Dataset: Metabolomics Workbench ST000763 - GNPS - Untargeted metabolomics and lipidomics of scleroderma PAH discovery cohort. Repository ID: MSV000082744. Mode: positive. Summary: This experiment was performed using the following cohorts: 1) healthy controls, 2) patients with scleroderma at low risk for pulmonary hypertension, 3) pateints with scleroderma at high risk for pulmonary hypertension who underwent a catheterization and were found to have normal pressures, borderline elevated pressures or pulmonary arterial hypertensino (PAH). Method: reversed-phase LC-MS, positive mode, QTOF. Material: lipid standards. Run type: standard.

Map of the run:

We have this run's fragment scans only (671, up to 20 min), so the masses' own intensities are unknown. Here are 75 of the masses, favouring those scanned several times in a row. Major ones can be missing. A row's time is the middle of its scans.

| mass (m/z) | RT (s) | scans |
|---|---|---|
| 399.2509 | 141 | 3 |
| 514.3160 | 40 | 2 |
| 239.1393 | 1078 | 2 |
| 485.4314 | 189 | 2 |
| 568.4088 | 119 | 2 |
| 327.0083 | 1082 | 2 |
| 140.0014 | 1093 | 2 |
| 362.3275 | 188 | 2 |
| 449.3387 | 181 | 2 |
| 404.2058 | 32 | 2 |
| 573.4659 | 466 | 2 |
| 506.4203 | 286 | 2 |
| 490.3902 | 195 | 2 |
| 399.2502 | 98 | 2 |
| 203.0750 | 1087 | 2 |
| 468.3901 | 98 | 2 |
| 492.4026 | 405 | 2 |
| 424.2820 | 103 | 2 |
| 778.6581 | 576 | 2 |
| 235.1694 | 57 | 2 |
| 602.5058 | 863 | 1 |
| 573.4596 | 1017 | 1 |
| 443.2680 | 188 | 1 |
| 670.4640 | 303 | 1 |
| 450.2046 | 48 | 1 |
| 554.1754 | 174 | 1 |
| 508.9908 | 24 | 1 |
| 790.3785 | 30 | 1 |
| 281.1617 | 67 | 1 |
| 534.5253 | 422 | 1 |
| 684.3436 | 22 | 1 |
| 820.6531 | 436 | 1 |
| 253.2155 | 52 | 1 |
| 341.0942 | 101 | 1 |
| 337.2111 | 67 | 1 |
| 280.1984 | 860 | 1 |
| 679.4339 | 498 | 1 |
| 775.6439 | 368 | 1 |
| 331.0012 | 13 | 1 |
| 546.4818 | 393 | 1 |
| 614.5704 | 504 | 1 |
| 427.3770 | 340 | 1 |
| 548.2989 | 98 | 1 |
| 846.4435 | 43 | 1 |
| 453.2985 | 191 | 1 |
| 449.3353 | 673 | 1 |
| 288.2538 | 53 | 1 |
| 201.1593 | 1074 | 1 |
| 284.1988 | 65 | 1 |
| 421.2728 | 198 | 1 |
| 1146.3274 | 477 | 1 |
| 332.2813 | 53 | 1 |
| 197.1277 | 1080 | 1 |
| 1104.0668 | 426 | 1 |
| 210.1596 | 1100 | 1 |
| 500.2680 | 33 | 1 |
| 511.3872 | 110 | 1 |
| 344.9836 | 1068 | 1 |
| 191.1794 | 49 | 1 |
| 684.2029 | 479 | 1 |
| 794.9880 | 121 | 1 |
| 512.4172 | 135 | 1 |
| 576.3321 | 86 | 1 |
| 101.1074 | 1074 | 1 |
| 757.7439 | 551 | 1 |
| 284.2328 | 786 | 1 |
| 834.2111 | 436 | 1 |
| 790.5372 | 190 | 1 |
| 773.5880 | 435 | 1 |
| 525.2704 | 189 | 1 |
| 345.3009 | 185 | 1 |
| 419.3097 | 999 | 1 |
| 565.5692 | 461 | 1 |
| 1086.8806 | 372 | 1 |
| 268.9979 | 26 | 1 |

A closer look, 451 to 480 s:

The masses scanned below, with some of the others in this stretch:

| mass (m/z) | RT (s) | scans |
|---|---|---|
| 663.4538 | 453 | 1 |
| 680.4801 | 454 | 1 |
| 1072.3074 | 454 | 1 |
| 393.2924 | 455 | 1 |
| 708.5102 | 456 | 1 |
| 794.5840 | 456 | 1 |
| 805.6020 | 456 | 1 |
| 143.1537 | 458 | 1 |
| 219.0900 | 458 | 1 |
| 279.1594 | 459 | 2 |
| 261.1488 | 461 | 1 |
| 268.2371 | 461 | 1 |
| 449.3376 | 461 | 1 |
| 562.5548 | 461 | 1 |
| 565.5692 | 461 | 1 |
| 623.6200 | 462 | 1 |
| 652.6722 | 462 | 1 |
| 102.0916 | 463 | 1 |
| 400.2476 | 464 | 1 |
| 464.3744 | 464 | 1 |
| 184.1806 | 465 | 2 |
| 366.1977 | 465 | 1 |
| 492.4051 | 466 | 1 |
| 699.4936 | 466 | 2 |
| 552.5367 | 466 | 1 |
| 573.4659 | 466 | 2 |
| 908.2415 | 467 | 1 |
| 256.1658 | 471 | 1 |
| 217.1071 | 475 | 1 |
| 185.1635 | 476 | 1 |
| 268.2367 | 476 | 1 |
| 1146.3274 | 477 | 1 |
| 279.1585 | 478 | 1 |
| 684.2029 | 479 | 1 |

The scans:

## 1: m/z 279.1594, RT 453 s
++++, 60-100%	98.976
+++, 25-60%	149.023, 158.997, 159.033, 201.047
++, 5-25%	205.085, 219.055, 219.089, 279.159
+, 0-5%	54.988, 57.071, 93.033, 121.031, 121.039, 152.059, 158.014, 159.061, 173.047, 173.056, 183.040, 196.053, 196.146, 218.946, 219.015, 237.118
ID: Reads as calcium adduct ion (CaC10H27N2O4+). Estimated probability 0.73.

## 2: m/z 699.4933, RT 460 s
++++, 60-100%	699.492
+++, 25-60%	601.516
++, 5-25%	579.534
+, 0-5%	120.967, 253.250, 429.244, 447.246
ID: Likely formula C37H73O8P ([M+Na]+, ion C37H73NaO8P+). Estimated probability 0.80.
Annotated peaks:
579.534 C35H72NaO4+
601.516 C37H70NaO4+ loss of H3PO4
699.492 precursor

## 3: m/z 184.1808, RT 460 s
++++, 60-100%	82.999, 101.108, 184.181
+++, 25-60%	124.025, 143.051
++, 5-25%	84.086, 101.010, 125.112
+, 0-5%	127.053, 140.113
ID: The ion is C10H22N3+. Another ion of the same compound would help confirm this.

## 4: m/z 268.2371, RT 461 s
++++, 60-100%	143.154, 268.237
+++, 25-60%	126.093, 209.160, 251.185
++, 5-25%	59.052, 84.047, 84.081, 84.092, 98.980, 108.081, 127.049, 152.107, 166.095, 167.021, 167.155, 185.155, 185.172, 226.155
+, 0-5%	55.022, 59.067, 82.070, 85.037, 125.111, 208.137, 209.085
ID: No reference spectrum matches. No formula scored well. Small ions: 167.155 C10H19N2+, 143.154 C8H19N2+, 126.093 C7H12NO+, 84.081 C5H10N+. Often a marker: 84.081 (lysine or pipecolate immonium); isomers are possible.

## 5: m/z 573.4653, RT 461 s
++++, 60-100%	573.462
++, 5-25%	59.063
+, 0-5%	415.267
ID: Best ion formula, uncertain: C35H66KO3+. Another ion of the same compound would help confirm this.

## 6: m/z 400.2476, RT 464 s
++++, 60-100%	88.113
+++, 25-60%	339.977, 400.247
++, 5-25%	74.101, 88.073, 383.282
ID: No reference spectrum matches. Formula candidates: C24H34NO4+ 0.11. Small ions: 88.113 C5H14N+.

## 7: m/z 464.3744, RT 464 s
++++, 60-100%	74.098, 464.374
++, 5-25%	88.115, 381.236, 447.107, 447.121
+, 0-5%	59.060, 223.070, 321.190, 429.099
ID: Best ion formula, uncertain: C28H50NO4+. Estimated probability 0.76.
Annotated peaks:
74.098 C4H12N+
464.374 precursor

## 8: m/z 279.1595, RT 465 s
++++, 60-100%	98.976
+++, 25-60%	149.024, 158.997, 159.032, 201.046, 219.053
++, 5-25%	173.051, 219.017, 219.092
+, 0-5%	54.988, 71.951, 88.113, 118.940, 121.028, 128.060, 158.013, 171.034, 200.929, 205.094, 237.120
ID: Reads as calcium adduct ion (CaC10H27N2O4+). Estimated probability 0.73.

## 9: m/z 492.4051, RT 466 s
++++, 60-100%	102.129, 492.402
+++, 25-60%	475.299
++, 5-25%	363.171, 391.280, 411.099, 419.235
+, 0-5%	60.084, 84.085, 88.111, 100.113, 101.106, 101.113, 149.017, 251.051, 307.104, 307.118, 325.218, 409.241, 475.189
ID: Best ion formula, uncertain: C28H55NNaO4+. Another ion of the same compound would help confirm this. Estimated probability 0.56.
Annotated peaks:
100.113 C6H14N+
102.129 C6H16N+
391.280 C22H40NaO4+
492.402 precursor

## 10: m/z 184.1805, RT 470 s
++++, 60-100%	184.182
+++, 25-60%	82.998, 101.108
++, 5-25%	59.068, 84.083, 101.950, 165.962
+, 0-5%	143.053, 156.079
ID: Best ion formula, uncertain: C10H22N3+. Another ion of the same compound would help confirm this.

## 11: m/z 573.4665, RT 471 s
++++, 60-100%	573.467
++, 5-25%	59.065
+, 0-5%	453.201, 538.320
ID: Best ion formula, uncertain: C35H66KO3+. Another ion of the same compound would help confirm this.

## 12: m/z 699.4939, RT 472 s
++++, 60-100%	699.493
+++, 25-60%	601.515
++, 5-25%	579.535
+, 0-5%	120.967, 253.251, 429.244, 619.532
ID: Likely formula C37H73O8P ([M+Na]+, ion C37H73NaO8P+). Estimated probability 0.80.
Annotated peaks:
579.535 C35H72NaO4+
601.515 C37H70NaO4+ loss of H3PO4
699.493 precursor

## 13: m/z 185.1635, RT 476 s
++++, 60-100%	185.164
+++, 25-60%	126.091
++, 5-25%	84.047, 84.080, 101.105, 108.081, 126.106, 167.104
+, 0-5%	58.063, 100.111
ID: Best ion formula, uncertain: C10H21N2O+. Estimated probability 0.89.
Annotated peaks:
58.063 C3H8N+
84.080 C5H10N+
100.111 C6H14N+ loss of C4H7NO
108.081 C7H10N+
126.091 C7H12NO+ loss of C3H9N
185.164 precursor

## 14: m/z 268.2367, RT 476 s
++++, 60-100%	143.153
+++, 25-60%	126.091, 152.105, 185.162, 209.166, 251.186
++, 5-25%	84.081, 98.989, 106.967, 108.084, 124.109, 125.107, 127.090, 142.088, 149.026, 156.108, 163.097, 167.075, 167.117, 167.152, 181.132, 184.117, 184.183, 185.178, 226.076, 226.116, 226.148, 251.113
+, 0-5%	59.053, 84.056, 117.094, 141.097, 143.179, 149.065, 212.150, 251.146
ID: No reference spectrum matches. Formula candidates: C15H30N3O+ 0.16. Small ions: 143.153 C8H19N2+, 84.081 C5H10N+. Often a marker: 84.081 (lysine or pipecolate immonium); isomers are possible.

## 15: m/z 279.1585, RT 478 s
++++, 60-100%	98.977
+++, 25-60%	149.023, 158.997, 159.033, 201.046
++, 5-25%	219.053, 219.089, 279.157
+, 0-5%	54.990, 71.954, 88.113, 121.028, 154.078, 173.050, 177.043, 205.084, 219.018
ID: Reads as calcium adduct ion (CaC10H27N2O4+). Estimated probability 0.73.

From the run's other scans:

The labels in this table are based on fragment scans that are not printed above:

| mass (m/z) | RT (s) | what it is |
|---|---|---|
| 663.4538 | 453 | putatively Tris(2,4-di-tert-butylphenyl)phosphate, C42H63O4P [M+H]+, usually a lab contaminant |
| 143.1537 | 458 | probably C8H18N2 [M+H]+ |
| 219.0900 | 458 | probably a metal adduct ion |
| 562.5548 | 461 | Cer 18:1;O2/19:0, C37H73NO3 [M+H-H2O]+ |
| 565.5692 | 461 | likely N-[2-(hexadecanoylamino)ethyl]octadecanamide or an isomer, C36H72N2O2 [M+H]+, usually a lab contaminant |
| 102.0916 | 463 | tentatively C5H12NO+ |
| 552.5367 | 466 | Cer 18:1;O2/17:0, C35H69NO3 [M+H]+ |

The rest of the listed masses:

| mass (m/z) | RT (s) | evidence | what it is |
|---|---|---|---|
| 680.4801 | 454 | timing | probably [M+NH4]+ of the molecule that gives 663.4538 (putatively Tris(2,4-di-tert-butylphenyl)phosphate), usually a lab contaminant |
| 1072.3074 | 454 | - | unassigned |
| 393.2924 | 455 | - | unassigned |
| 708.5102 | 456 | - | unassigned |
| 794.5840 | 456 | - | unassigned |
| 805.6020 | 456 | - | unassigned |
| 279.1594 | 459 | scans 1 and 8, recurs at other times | probably a calcium adduct ion (perhaps background, or a peak's tail) |
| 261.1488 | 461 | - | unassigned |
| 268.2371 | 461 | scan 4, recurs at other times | unassigned (perhaps background, or a peak's tail) |
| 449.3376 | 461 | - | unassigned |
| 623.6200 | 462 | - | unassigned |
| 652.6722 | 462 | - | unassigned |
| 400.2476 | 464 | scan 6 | unassigned |
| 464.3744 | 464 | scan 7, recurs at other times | tentatively C28H50NO4+ (perhaps background, or a peak's tail) |
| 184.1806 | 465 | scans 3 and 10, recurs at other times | probably C10H22N3+ (perhaps background, or a peak's tail) |
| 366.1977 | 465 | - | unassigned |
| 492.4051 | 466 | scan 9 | tentatively C28H55NNaO4+ |
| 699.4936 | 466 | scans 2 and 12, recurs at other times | probably C37H73O8P [M+Na]+ (perhaps background, or a peak's tail) |
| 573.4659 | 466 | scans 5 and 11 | tentatively C35H66KO3+ |
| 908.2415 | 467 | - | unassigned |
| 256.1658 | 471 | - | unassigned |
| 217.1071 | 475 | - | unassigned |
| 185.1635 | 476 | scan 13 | tentatively C10H21N2O+ |
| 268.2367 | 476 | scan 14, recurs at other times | unassigned (perhaps background, or a peak's tail) |
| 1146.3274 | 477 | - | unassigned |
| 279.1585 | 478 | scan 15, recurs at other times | probably a calcium adduct ion (perhaps background, or a peak's tail) |
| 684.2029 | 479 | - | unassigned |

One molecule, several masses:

- At 453 s, 2 masses probably come from one molecule, putatively Tris(2,4-di-tert-butylphenyl)phosphate (C42H63O4P), usually a lab contaminant: 663.4538 [M+H]+ and 680.4801 [M+NH4]+.